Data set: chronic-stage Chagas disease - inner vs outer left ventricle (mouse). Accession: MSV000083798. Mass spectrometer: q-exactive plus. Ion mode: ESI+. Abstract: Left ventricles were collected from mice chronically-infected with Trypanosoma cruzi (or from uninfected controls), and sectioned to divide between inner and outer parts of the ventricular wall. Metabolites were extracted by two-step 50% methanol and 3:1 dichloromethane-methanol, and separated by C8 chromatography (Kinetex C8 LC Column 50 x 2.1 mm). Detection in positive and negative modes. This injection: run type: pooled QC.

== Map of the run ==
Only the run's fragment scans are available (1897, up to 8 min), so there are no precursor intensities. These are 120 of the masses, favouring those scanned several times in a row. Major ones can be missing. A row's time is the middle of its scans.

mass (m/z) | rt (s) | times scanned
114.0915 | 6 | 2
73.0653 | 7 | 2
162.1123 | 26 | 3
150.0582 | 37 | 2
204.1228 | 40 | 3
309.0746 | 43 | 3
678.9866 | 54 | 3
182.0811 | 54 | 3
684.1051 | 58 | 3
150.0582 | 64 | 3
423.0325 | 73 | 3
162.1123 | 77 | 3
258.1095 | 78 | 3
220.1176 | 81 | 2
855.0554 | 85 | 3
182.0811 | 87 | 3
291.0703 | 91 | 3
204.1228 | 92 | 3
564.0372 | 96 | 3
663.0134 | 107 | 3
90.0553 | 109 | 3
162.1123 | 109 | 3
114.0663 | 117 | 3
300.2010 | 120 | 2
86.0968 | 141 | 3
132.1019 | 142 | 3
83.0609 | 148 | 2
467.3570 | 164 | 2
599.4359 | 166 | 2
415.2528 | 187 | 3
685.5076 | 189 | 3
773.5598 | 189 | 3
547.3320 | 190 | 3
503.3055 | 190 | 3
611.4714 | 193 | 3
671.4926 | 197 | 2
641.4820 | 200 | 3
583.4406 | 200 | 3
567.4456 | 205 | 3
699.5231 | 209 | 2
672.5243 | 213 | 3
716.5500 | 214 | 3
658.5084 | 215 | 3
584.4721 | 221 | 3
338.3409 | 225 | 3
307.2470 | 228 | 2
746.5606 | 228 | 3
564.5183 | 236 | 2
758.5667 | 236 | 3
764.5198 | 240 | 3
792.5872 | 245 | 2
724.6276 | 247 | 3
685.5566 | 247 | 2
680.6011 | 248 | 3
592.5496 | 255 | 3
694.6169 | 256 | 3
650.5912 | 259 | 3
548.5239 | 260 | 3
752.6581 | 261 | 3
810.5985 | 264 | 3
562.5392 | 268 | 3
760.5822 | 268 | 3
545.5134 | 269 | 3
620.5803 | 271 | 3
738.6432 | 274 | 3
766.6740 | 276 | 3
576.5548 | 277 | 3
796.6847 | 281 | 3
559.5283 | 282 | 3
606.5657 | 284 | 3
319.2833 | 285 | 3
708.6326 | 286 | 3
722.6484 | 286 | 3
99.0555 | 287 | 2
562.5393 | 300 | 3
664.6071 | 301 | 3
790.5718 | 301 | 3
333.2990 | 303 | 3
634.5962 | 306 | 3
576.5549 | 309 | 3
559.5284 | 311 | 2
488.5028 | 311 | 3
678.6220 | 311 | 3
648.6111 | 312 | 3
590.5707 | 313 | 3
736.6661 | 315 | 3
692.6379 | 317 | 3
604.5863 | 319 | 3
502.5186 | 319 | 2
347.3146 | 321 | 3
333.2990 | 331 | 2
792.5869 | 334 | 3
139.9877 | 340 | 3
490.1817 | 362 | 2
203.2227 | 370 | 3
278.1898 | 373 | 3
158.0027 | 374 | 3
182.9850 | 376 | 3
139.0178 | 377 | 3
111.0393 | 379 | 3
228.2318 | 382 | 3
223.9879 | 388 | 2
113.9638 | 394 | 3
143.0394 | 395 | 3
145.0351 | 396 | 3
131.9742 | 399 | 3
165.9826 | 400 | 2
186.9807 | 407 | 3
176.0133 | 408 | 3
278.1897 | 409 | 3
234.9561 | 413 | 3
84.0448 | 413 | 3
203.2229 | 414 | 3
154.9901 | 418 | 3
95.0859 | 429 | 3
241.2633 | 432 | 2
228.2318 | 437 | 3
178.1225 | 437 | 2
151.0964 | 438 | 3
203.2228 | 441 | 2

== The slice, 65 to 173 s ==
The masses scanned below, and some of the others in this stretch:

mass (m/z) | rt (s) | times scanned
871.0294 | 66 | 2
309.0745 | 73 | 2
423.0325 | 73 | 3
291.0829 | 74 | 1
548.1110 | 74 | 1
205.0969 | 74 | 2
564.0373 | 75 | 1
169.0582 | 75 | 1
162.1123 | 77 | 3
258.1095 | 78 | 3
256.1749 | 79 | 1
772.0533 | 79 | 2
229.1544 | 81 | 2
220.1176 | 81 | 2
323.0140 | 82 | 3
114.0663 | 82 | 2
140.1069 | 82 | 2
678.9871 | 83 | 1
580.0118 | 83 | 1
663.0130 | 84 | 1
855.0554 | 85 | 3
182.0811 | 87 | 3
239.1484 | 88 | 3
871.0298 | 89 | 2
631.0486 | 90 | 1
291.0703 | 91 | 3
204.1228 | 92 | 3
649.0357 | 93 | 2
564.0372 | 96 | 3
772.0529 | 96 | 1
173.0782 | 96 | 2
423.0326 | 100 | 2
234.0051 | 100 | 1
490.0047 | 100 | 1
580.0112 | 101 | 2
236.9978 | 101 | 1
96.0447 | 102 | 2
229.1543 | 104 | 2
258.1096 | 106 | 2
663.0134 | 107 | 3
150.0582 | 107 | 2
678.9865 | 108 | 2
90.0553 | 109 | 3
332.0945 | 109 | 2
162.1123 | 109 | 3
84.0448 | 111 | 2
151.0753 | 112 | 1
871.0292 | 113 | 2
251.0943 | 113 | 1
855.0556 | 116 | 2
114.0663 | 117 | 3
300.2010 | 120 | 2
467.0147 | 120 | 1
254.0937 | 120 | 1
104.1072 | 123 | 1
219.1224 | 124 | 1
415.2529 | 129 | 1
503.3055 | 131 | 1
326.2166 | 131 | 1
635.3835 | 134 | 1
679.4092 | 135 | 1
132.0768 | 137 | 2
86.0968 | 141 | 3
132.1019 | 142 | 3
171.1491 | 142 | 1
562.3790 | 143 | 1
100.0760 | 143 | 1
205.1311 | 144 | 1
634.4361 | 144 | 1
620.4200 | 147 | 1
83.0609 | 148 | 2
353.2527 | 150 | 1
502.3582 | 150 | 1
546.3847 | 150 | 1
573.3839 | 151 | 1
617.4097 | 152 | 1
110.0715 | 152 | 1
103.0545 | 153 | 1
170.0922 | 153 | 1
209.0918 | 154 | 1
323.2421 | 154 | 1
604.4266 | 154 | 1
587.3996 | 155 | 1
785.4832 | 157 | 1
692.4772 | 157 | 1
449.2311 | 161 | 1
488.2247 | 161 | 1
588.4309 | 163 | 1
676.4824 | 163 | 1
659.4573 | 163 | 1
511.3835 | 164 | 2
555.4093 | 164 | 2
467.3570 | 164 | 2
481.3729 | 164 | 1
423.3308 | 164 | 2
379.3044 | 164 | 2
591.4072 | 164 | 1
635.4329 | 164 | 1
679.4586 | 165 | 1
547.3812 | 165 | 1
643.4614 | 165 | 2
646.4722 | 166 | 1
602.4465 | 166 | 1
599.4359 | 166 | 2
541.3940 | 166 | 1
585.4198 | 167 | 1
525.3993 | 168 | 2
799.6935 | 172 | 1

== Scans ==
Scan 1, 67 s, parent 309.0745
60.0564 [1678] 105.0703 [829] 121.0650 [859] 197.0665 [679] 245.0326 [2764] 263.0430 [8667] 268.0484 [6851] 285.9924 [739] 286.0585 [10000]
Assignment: Low-mass fragments fit 121.0650 C8H9O+, 105.0703 C8H9+. No confident formula. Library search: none.

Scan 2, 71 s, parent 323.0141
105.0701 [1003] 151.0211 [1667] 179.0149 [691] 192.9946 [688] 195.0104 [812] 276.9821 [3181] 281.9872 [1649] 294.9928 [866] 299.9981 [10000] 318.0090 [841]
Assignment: Probably not a sample metabolite as such: iron adduct ion, FeC12H15N2O3S+. Confidence 0.56.

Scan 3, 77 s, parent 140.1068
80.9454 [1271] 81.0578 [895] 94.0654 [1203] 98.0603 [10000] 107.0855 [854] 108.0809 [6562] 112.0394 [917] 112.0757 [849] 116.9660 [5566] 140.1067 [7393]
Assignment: Likely formula C8H13NO ([M+H]+, ion C8H14NO+). Confidence 0.92.
Peaks:
140.1067 C8H14NO+ precursor
112.0757 C6H10NO+ (loss of C2H4)
108.0809 C7H10N+ (loss of CH4O)
98.0603 C5H8NO+ (loss of C3H6)
94.0654 C6H8N+ (loss of C2H6O)
Structure candidates for C8H13NO [M+H]+, most likely first:
(NE)-N-[(2E,4E)-octa-2,4-dienylidene]hydroxylamine, CCCC=CC=CC=NO (0.09)
CC1=CC(=NO)C(C)CC1 (in silico) (0.07)
CC1(C=NO)CC=CCC1 (0.05)
something else (0.79)

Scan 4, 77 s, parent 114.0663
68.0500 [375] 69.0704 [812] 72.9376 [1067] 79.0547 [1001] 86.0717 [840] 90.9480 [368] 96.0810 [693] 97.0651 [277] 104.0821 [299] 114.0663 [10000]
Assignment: Ion formula C4H8N3O+; adduct and structure open.

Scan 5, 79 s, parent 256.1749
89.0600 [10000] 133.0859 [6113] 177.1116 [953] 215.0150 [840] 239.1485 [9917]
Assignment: [M+NH4]+ of C10H22O6: pentaethylene glycol, OCCOCCOCCOCCOCCO. Confidence 0.91.
Peaks:
239.1485 C10H23O6+ (loss of NH3)
89.0600 C4H9O2+ (piece *CCOCCO)
Structure candidates for C10H22O6 [M+NH4]+, most likely first:
pentaethylene glycol, OCCOCCOCCOCCOCCO (0.91)
something else (0.09)

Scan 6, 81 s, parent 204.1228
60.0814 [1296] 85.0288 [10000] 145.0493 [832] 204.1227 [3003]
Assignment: Ion formula C9H18NO4+; adduct and structure open. Confidence 1.00.
Peaks:
204.1227 C9H18NO4+ precursor
145.0493 C6H9O4+ (loss of C3H9N)
85.0288 C4H5O2+ (loss of C5H13NO2)
60.0814 C3H10N+ (loss of C6H8O4)

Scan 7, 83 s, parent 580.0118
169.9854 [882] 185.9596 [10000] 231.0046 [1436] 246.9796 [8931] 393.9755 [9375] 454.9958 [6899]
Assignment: Likely inorganic or metal-containing ion. Confidence 0.80.

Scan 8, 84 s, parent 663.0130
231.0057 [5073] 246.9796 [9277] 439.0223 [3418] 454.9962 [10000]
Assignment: Candidate ion formulas, none certain: C28H17NaO16P+, score 0.22; C23H21O19P2+, score 0.15. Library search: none.

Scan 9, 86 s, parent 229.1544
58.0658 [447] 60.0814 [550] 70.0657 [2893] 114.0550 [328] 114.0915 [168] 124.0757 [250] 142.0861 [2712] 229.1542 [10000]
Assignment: Likely Tmap, CC(C(=O)N1CCCC1C(=O)[O-])[N+](C)(C)C (C11H21N2O3, [M]+). Confidence 0.70.
Peaks:
229.1542 C11H21N2O3+ precursor
142.0861 C7H12NO2+ (loss of C4H9NO)
124.0757 C7H10NO+ (loss of C4H11NO2)
114.0915 C6H12NO+ (loss of C5H9NO2)
114.0550 C5H8NO2+ (loss of C6H13NO)
70.0657 C4H8N+ pyrrolinium (proline/pyrrolidine immonium)
60.0814 C3H10N+ protonated trimethylamine
58.0658 C3H8N+ (loss of C8H13NO3)
Structure candidates for C11H20N2O3 [M]+, most likely first:
Tmap, CC(C(=O)N1CCCC1C(=O)[O-])[N+](C)(C)C (0.70)
something else (0.30)

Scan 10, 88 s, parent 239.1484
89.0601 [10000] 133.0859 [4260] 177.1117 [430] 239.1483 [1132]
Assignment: Likely pentaethylene glycol, OCCOCCOCCOCCOCCO (C10H22O6, [M+H]+). Confidence 0.90. Likely class: Organooxygen compounds.
Peaks:
239.1483 C10H23O6+ precursor
89.0601 C4H9O2+ (piece *CCOCCO)
Structure candidates for C10H22O6 [M+H]+, most likely first:
pentaethylene glycol, OCCOCCOCCOCCOCCO (0.90)
something else (0.10)

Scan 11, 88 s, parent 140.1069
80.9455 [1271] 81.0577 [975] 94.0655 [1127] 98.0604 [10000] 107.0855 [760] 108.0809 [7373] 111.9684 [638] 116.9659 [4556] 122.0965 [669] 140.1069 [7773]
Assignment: Likely formula C8H13NO ([M+H]+, ion C8H14NO+). Confidence 0.88.
Peaks:
140.1069 C8H14NO+ precursor
122.0965 C8H12N+ (loss of H2O)
108.0809 C7H10N+ (loss of CH4O)
98.0604 C5H8NO+ (loss of C3H6)
94.0655 C6H8N+ (loss of C2H6O)
Structure candidates for C8H13NO [M+H]+, most likely first:
CC1=CC(=NO)C(C)CC1 (in silico) (0.07)
N-(3,5-dimethylcyclohex-2-en-1-ylidene)hydroxylamine, CC1=CC(=NO)CC(C)C1 (0.04)
CC1=CC=CC(C)(C)N1O (in silico) (0.04)
something else (0.85)

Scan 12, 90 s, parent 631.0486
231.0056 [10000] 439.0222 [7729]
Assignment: Candidate ion formulas, none certain: C27H20O16P+, score 0.12. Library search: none.

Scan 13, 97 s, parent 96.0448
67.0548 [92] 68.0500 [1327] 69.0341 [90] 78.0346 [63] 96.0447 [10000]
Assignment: Likely formula C5H5NO ([M+H]+, ion C5H6NO+). Confidence 0.80.
Peaks:
96.0447 C5H6NO+ precursor
78.0346 C5H4N+ (loss of H2O)
69.0341 C4H5O+ (loss of HCN)
68.0500 C4H6N+ (loss of CO)
Structure candidates for C5H5NO [M+H]+, most likely first:
3-methylidene-1H-pyrrol-2-one, C=C1C=CNC1=O (0.12)
something else (0.88)

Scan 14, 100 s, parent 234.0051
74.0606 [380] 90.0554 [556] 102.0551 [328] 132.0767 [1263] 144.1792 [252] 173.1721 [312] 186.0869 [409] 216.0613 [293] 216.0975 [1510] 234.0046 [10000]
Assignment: No confident formula. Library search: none.

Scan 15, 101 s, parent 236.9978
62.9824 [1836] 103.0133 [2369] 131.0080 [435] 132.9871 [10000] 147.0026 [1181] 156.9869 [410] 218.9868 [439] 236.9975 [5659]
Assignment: Candidate ion formulas, none certain: C7H10O5PS+, score 0.36; C8H10ClO4S+, score 0.09. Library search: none.

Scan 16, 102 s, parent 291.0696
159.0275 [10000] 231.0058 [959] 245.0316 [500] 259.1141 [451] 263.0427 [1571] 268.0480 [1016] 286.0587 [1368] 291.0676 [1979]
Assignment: Ion formula probably C10H12N4NaO5+. Confidence 0.56.
Peaks:
291.0676 C10H12N4NaO5+ precursor
159.0275 C5H4N4NaO+ (loss of C5H8O4)

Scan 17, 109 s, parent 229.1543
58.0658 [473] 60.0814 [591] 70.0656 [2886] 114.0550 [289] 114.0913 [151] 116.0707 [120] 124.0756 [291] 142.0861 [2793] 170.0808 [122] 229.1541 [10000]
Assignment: Likely Tmap, CC(C(=O)N1CCCC1C(=O)[O-])[N+](C)(C)C (C11H21N2O3, [M]+). Confidence 0.70.
Peaks:
229.1541 C11H21N2O3+ precursor
170.0808 C8H12NO3+ (loss of C3H9N)
142.0861 C7H12NO2+ (loss of C4H9NO)
124.0756 C7H10NO+ (loss of C4H11NO2)
116.0707 C5H10NO2+ (loss of C6H11NO)
114.0913 C6H12NO+ (loss of C5H9NO2)
114.0550 C5H8NO2+ (loss of C6H13NO)
70.0656 C4H8N+ pyrrolinium (proline/pyrrolidine immonium)
60.0814 C3H10N+ protonated trimethylamine
58.0658 C3H8N+ (loss of C8H13NO3)
Structure candidates for C11H20N2O3 [M]+, most likely first:
Tmap, CC(C(=O)N1CCCC1C(=O)[O-])[N+](C)(C)C (0.70)
something else (0.30)

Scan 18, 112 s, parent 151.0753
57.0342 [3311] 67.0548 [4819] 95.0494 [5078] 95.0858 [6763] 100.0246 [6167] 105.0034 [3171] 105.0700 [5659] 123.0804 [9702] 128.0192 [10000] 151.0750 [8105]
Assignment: Ion formula C9H11O2+; adduct and structure open. Confidence 1.00.
Peaks:
151.0750 C9H11O2+ precursor
123.0804 C8H11O+ (loss of CO)
105.0700 C8H9+ (loss of CH2O2)
95.0858 C7H11+ (loss of C2O2)
95.0494 C6H7O+ (loss of C3H4O)
67.0548 C5H7+ (loss of C4H4O2)
57.0342 C3H5O+ (loss of C6H6O)

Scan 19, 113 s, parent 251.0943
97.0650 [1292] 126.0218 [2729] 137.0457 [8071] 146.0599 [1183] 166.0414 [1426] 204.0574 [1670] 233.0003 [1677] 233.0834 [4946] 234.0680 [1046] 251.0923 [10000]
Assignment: Precursor loses NH3 to 234.0680, H2O to 233.0834. Low-mass fragments fit 97.0650 C6H9O+. No confident formula. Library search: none.

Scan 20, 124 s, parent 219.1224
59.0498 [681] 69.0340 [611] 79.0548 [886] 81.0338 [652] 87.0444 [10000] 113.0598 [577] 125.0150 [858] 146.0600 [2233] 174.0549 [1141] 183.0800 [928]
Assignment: Ion formula probably C10H19O5+. Confidence 0.80.
Peaks:
113.0598 C6H9O2+ (loss of C4H10O3)
87.0444 C4H7O2+ (loss of C6H12O3)
81.0338 C5H5O+
79.0548 C6H7+
69.0340 C4H5O+ (loss of C6H14O4)
59.0498 C3H7O+ (loss of C7H12O4)

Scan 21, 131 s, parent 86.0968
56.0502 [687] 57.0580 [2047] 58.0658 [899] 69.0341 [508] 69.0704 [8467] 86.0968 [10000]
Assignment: Likely formula C5H11N ([M+H]+, ion C5H12N+). Confidence 0.82.
Peaks:
86.0968 C5H12N+ precursor
69.0704 C5H9+ (loss of NH3)
58.0658 C3H8N+ (loss of C2H4)
56.0502 C3H6N+ (loss of C2H6)

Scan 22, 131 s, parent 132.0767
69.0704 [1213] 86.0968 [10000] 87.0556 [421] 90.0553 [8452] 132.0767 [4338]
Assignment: Ion formula C4H10N3O2+; adduct and structure open.

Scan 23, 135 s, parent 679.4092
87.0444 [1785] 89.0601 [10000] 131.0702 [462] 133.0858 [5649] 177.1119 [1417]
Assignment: Likely HO-PEG15-OH, OCCOCCOCCOCCOCCOCCOCCOCCOCCOCCOCCOCCOCCOCCOCCO (C30H62O16, [M+H]+). Confidence 0.86. Likely class: Organooxygen compounds.
Peaks:
131.0702 C6H11O3+
89.0601 C4H9O2+ (piece *CCOCCO)
87.0444 C4H7O2+
Structure candidates for C30H62O16 [M+H]+, most likely first:
HO-PEG15-OH, OCCOCCOCCOCCOCCOCCOCCOCCOCCOCCOCCOCCOCCOCCOCCO (0.86)
something else (0.14)

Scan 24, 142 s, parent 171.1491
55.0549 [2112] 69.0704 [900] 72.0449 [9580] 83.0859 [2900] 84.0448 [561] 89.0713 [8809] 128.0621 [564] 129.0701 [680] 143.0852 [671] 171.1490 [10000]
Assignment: Likely formula C9H18N2O ([M+H]+, ion C9H19N2O+). Confidence 0.89.
Peaks:
171.1490 C9H19N2O+ precursor
89.0713 C3H9N2O+ (loss of C6H10)
84.0448 C4H6NO+ (loss of C5H13N)
83.0859 C6H11+ (loss of C3H8N2O)
72.0449 C3H6NO+ (loss of C6H13N)
69.0704 C5H9+ (loss of C4H10N2O)
55.0549 C4H7+ (loss of C5H12N2O)
Structure candidates for C9H18N2O [M+H]+, most likely first:
3-Cyclohexyl-1,1-dimethylurea, CN(C)C(=O)NC1CCCCC1 (0.48)
something else (0.52)

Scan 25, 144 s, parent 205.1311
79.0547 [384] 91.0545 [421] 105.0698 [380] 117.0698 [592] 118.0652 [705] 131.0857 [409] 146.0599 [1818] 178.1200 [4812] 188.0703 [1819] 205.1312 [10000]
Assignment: Ion formula probably C10H18N2NaO+. Confidence 0.77.
Peaks:
205.1312 C10H18N2NaO+ precursor
178.1200 C9H17NNaO+ (loss of HCN)
131.0857 C10H11+
118.0652 C8H8N+
117.0698 C9H9+
105.0698 C8H9+
91.0545 C7H7+
79.0547 C6H7+ (loss of C4H11N2NaO)

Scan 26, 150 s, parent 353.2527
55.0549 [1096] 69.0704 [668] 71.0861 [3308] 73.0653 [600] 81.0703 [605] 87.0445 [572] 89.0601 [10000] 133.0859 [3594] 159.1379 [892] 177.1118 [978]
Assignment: Ion formula probably C17H37O7+. Confidence 0.53.
Peaks:
159.1379 C9H19O2+ (loss of C8H18O5)
89.0601 C4H9O2+
87.0445 C4H7O2+
81.0703 C6H9+
73.0653 C4H9O+
71.0861 C5H11+
69.0704 C5H9+
55.0549 C4H7+
Structure candidates for C17H36O7 [M+H]+, most likely first:
CCCCCOCCOCCOCCOCCOCCOCCO (0.14)
something else (0.86)

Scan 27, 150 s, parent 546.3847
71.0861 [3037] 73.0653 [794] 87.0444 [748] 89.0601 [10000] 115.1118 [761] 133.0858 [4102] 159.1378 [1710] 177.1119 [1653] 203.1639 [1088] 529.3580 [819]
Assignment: Likely formula C25H52O11 ([M+NH4]+, ion C25H56NO11+). Confidence 0.99. Likely class: Organooxygen compounds.
Peaks:
529.3580 C25H53O11+ (loss of NH3)
203.1639 C11H23O3+
159.1378 C9H19O2+
115.1118 C7H15O+
89.0601 C4H9O2+
87.0444 C4H7O2+
73.0653 C4H9O+
71.0861 C5H11+
Structure candidates for C25H52O11 [M+NH4]+, most likely first:
CCCCCOCCOCCOCCOCCOCCOCCOCCOCCOCCOCCO (0.22)
CC(C)CCOCCOCCOCCOCCOCCOCCOCCOCCOCCOCCO (0.19)
CCC(C)COCCOCCOCCOCCOCCOCCOCCOCCOCCOCCO (0.17)
something else (0.42)

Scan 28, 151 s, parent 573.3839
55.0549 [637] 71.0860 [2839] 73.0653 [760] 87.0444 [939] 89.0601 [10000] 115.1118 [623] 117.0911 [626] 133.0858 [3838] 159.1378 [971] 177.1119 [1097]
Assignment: Ion formula C27H57O12+; adduct and structure open. Confidence 0.95.
Peaks:
159.1378 C9H19O2+
117.0911 C6H13O2+
115.1118 C7H15O+
89.0601 C4H9O2+
87.0444 C4H7O2+
73.0653 C4H9O+
71.0860 C5H11+
55.0549 C4H7+

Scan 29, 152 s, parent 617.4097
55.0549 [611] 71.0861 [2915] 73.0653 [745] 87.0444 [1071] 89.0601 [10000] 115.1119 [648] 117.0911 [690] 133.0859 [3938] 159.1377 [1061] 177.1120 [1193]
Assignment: Ion formula C29H61O13+; adduct and structure open. Confidence 0.96.
Peaks:
159.1377 C9H19O2+
117.0911 C6H13O2+
115.1119 C7H15O+
89.0601 C4H9O2+
87.0444 C4H7O2+
73.0653 C4H9O+
71.0861 C5H11+
55.0549 C4H7+

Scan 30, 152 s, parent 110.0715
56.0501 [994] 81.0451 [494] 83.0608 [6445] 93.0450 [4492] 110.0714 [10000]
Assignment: Likely formula C5H7N3 ([M+H]+, ion C5H8N3+). Confidence 0.91.
Peaks:
110.0714 C5H8N3+ precursor
93.0450 C5H5N2+ (loss of NH3)
83.0608 C4H7N2+ (loss of HCN)
81.0451 C4H5N2+ (loss of CH3N)
56.0501 C3H6N+ (loss of C2H2N2)

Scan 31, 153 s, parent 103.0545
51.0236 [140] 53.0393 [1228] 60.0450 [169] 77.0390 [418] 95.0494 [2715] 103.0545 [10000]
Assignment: Ion formula C8H7+; adduct and structure open. Possibly formed in the source.

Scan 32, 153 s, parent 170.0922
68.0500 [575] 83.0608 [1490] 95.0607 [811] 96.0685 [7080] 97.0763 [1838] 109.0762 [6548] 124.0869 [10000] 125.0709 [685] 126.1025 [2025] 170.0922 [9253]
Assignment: [M+H]+ of C7H11N3O2; best candidate, uncertain: 3-methylhistidine, Cn1cncc1CC(N)C(=O)O. Confidence 0.59. Likely class: Carboxylic acids and derivatives.
Peaks:
170.0922 C7H12N3O2+ precursor
126.1025 C6H12N3+ (loss of CO2)
125.0709 C6H9N2O+ (loss of CH3NO)
124.0869 C6H10N3+ (loss of CH2O2)
109.0762 C6H9N2+ (loss of CH3NO2)
97.0763 C5H9N2+ (loss of C2H3NO2)
95.0607 C5H7N2+ (loss of C2H5NO2)
83.0608 C4H7N2+ (loss of C3H5NO2)
68.0500 C4H6N+ (loss of C3H6N2O2)
Structure candidates for C7H11N3O2 [M+H]+, most likely first:
3-methylhistidine, Cn1cncc1CC(N)C(=O)O (0.59)
1-Methyl-L-histidine, Cn1cnc(CC(N)C(=O)O)c1 (0.19)
something else (0.22)

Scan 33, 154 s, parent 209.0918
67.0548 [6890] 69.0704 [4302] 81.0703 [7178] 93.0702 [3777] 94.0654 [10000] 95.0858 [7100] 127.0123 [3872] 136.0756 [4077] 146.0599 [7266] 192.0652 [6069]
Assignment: [M+H]+ of C10H12N2O3: Kynurenine, Nc1ccccc1C(=O)CC(N)C(=O)O. Confidence 1.00.
Peaks:
192.0652 C10H10NO3+ (loss of NH3)
146.0599 C9H8NO+ (loss of CH5NO2)
136.0756 C8H10NO+ (piece *CC(=O)c1ccccc1N)
95.0858 C7H11+ (loss of C3H2N2O3)
94.0654 C6H8N+ (piece *c1ccccc1N)
93.0702 C7H9+ (loss of C3H4N2O3)
81.0703 C6H9+ (loss of C4H4N2O3)
69.0704 C5H9+ (loss of C5H4N2O3)
67.0548 C5H7+ (loss of C5H6N2O3)
Structure candidates for C10H12N2O3 [M+H]+, most likely first:
Kynurenine, Nc1ccccc1C(=O)CC(N)C(=O)O (1.00)
something else (0.00)

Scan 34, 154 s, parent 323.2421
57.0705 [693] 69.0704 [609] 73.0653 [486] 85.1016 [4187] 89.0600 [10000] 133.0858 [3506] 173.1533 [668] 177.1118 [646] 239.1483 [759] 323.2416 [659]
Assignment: Likely formula C16H34O6 ([M+H]+, ion C16H35O6+). Confidence 0.99. Likely class: Organooxygen compounds.
Peaks:
323.2416 C16H35O6+ precursor
239.1483 C10H23O6+ (loss of C6H12)
173.1533 C10H21O2+ (loss of C6H14O4)
89.0600 C4H9O2+
85.1016 C6H13+
73.0653 C4H9O+
69.0704 C5H9+
57.0705 C4H9+

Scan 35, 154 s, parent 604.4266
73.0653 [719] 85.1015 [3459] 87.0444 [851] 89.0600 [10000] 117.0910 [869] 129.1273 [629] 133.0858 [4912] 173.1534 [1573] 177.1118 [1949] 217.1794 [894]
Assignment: Likely formula C28H58O12 ([M+NH4]+, ion C28H62NO12+). Confidence 0.99. Likely class: Organooxygen compounds.
Peaks:
217.1794 C12H25O3+
173.1534 C10H21O2+
129.1273 C8H17O+
117.0910 C6H13O2+
89.0600 C4H9O2+
87.0444 C4H7O2+
85.1015 C6H13+
73.0653 C4H9O+
Structure candidates for C28H58O12 [M+NH4]+, most likely first:
CCCCCCOCCOCCOCCOCCOCCOCCOCCOCCOCCOCCOCCO (0.49)
CCC(C)CCOCCOCCOCCOCCOCCOCCOCCOCCOCCOCCOCCO (in silico) (0.04)
something else (0.47)

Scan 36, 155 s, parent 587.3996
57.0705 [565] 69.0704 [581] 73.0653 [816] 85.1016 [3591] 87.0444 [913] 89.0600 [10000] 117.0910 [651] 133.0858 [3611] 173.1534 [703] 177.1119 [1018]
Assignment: Appears at about the same time as scan 35, and the two masses fit one molecule, C28H58O12, as [M+NH4]+ there and [M+H]+ here. The ion is then C28H59O12+.
Peaks:
173.1534 C10H21O2+
117.0910 C6H13O2+
89.0600 C4H9O2+
87.0444 C4H7O2+
85.1016 C6H13+
73.0653 C4H9O+
69.0704 C5H9+
57.0705 C4H9+

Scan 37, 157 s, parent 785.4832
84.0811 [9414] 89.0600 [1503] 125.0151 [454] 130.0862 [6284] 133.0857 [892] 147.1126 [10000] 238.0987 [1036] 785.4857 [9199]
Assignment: Low-mass fragments fit 147.1126 C6H15N2O2+, 89.0600 C4H9O2+, 84.0811 C5H10N+. No confident formula. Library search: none.

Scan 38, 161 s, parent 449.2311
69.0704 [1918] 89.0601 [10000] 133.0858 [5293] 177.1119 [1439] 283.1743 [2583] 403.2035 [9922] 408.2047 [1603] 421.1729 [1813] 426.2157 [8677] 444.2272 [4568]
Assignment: Low-mass fragments fit 89.0601 C4H9O2+, 69.0704 C5H9+. No confident formula. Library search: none.

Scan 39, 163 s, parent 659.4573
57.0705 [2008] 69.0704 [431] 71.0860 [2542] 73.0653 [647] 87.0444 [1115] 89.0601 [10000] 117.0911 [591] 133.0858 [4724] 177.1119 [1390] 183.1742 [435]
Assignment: Tentatively CCCCCCCCOCCOCCOCCOCCOCCOCCOCCOCCOCCOCCOCCOCCO or a related isomer (C32H66O13, [M+H]+). Confidence 0.52.
Peaks:
183.1742 C12H23O+
117.0911 C6H13O2+
89.0601 C4H9O2+
87.0444 C4H7O2+
73.0653 C4H9O+
71.0860 C5H11+
69.0704 C5H9+
57.0705 C4H9+
Structure candidates for C32H66O13 [M+H]+, most likely first:
CCCCCCCCOCCOCCOCCOCCOCCOCCOCCOCCOCCOCCOCCOCCO (0.32)
something else (0.68)

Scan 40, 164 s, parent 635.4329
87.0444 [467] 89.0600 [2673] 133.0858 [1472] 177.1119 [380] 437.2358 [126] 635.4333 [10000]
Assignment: Likely formula C31H64O11 ([M+Na]+, ion C31H64NaO11+). Another ion of the same compound would help confirm this. Confidence 0.80.
Peaks:
635.4333 C31H64NaO11+ precursor
437.2358 C18H38NaO10+ (loss of C13H26O)
89.0600 C4H9O2+
87.0444 C4H7O2+

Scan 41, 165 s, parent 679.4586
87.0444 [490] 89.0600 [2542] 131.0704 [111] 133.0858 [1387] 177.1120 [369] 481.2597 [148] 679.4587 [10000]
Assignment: Tentatively CCCCCCCCCCCOCCOCCOCCOCCOCCOCCOCCOCCOCCOCCOCCO or a related isomer (C33H68O12, [M+Na]+). Confidence 0.51. Likely class: Organooxygen compounds. Another ion of the same compound would help confirm this.
Peaks:
679.4587 C33H68NaO12+ precursor
131.0704 C6H11O3+
89.0600 C4H9O2+
87.0444 C4H7O2+

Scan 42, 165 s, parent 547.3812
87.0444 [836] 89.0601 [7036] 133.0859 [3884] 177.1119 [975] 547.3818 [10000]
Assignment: Ion formula probably C27H56NaO9+. Another ion of the same compound would help confirm this. Confidence 0.78.
Peaks:
547.3818 C27H56NaO9+ precursor
89.0601 C4H9O2+
87.0444 C4H7O2+

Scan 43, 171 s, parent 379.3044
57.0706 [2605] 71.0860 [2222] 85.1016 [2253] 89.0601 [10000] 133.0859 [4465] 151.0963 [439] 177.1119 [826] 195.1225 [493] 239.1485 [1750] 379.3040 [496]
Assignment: Tentatively 2-[2-[2-[2-(2-decoxyethoxy)ethoxy]ethoxy]ethoxy]ethanol, CCCCCCCCCCOCCOCCOCCOCCOCCO or a related isomer (C20H42O6, [M+H]+). Confidence 0.63. Likely class: Organooxygen compounds.
Peaks:
379.3040 C20H43O6+ precursor
239.1485 C10H23O6+ (loss of C10H20)
195.1225 C8H19O5+ (loss of C12H24O)
151.0963 C6H15O4+
89.0601 C4H9O2+
85.1016 C6H13+
71.0860 C5H11+
57.0706 C4H9+

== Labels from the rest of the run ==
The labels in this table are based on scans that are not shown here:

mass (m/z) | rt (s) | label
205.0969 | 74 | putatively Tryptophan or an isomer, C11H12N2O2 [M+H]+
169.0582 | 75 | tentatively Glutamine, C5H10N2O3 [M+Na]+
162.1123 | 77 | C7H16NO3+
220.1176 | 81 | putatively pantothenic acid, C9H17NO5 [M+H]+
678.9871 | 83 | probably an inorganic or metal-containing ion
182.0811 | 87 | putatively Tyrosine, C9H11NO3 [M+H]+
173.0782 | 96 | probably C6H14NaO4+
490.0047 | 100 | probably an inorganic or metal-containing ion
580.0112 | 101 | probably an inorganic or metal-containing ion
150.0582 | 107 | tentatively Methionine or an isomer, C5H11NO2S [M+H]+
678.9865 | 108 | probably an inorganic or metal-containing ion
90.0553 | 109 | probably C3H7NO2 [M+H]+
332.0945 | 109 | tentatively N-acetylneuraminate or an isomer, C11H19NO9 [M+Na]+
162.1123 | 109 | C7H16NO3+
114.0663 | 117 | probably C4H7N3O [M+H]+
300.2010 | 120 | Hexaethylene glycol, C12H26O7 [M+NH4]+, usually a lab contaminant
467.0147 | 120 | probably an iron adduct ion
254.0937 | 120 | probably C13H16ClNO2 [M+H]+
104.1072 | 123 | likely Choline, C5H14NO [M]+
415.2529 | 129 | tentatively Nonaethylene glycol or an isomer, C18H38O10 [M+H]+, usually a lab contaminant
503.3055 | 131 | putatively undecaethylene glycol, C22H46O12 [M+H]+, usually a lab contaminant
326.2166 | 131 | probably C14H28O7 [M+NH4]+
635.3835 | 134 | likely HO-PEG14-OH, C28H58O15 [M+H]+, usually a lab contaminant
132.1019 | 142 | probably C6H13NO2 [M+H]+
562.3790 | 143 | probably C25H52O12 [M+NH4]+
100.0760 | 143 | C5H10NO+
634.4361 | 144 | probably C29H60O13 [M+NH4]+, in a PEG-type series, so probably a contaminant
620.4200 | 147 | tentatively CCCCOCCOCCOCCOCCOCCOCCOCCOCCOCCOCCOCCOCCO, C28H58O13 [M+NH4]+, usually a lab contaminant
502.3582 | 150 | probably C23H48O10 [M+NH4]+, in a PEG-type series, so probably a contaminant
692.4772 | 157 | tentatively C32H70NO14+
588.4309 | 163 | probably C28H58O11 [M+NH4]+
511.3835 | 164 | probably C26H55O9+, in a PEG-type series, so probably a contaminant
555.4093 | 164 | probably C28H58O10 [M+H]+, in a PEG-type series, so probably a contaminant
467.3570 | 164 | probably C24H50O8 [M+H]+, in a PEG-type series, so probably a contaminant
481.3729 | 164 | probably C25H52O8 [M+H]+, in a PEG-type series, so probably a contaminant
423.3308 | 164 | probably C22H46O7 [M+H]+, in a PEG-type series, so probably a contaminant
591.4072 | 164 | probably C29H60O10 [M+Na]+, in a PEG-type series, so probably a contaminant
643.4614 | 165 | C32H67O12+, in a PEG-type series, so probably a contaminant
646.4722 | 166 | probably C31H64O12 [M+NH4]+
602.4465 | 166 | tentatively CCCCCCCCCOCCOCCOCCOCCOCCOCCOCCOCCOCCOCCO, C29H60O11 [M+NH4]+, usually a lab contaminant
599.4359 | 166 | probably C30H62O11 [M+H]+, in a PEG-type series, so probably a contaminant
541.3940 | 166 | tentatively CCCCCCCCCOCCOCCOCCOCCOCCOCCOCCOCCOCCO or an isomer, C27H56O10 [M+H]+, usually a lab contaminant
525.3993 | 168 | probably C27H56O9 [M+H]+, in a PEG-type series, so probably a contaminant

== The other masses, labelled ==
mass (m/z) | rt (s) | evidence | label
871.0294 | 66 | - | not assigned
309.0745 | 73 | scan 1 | not assigned
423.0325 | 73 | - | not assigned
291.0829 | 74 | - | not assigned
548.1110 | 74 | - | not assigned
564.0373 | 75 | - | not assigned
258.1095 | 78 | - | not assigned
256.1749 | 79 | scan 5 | pentaethylene glycol, C10H22O6 [M+NH4]+, usually a lab contaminant
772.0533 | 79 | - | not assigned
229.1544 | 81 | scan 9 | likely Tmap, C11H21N2O3 [M]+
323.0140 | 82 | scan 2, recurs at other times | probably an iron adduct ion (perhaps background, or a peak's tail)
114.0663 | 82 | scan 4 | probably C4H8N3O+
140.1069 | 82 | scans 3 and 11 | probably C8H13NO [M+H]+
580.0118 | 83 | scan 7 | probably an inorganic or metal-containing ion
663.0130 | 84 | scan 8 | not assigned
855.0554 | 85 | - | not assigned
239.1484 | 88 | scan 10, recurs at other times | likely pentaethylene glycol, C10H22O6 [M+H]+, usually a lab contaminant (perhaps background, or a peak's tail)
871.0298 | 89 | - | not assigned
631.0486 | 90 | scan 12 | not assigned
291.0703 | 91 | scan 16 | tentatively C10H12N4NaO5+
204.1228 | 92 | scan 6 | C9H18NO4+
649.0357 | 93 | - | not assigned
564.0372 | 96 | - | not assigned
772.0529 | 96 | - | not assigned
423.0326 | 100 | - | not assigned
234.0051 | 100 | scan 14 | not assigned
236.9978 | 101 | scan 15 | not assigned
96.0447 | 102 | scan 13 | probably C5H5NO [M+H]+
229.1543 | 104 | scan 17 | likely Tmap, C11H21N2O3 [M]+
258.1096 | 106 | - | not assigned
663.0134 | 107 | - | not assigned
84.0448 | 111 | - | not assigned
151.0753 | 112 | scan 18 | C9H11O2+
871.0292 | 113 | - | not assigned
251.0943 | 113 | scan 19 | not assigned
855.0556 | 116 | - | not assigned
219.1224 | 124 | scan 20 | tentatively C10H19O5+
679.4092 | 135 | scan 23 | likely HO-PEG15-OH, C30H62O16 [M+H]+, usually a lab contaminant
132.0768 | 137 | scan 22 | probably C4H10N3O2+
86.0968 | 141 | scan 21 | probably C5H11N [M+H]+
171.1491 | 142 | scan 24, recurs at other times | probably C9H18N2O [M+H]+ (perhaps background, or a peak's tail)
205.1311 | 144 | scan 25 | tentatively C10H18N2NaO+
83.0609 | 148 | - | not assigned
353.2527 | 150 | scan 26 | tentatively C17H37O7+
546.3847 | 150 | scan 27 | probably C25H52O11 [M+NH4]+, in a PEG-type series, so probably a contaminant
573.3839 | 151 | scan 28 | C27H57O12+
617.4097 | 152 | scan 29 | C29H61O13+
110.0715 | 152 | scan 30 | probably C5H7N3 [M+H]+
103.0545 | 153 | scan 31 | probably C8H7+
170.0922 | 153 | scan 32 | tentatively 3-methylhistidine, C7H11N3O2 [M+H]+
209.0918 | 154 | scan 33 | Kynurenine, C10H12N2O3 [M+H]+
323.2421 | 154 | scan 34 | probably C16H34O6 [M+H]+
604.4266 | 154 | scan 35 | probably C28H58O12 [M+NH4]+
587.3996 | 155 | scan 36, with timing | probably [M+H]+ of the molecule that gives 604.4266 (C28H58O12)
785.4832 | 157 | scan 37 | not assigned
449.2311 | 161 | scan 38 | not assigned
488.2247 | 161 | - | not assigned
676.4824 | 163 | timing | probably [M+NH4]+ of the molecule that gives 659.4573 (C32H66O13), usually a lab contaminant
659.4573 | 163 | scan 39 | tentatively CCCCCCCCOCCOCCOCCOCCOCCOCCOCCOCCOCCOCCOCCOCCO or an isomer, C32H66O13 [M+H]+, usually a lab contaminant
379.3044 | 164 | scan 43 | tentatively 2-[2-[2-[2-(2-decoxyethoxy)ethoxy]ethoxy]ethoxy]ethanol or an isomer, C20H42O6 [M+H]+, usually a lab contaminant
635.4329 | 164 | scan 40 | probably C31H64O11 [M+Na]+, in a PEG-type series, so probably a contaminant
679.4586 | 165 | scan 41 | tentatively CCCCCCCCCCCOCCOCCOCCOCCOCCOCCOCCOCCOCCOCCOCCO or an isomer, C33H68O12 [M+Na]+, usually a lab contaminant
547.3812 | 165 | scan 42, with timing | probably [M+Na]+ of the molecule that gives 525.3993 (C27H56O9), in a PEG-type series, so probably a contaminant
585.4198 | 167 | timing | probably [M+H]+ of the molecule that gives 602.4465 (tentatively CCCCCCCCCOCCOCCOCCOCCOCCOCCOCCOCCOCCOCCO), usually a lab contaminant
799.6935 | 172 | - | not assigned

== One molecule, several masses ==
- At 154 s, 2 masses probably come from one molecule, C28H58O12: 604.4266 [M+NH4]+ and 587.3996 [M+H]+.
- At 163 s, 2 masses probably come from one molecule, tentatively CCCCCCCCOCCOCCOCCOCCOCCOCCOCCOCCOCCOCCOCCOCCO or an isomer (C32H66O13), usually a lab contaminant: 659.4573 [M+H]+ and 676.4824 [M+NH4]+.
- At 166 s, 2 masses probably come from one molecule, tentatively CCCCCCCCCOCCOCCOCCOCCOCCOCCOCCOCCOCCOCCO (C29H60O11), usually a lab contaminant: 602.4465 [M+NH4]+ and 585.4198 [M+H]+.
- At 168 s, 2 masses probably come from one molecule, C27H56O9, in a PEG-type series, so probably a contaminant: 525.3993 [M+H]+ and 547.3812 [M+Na]+.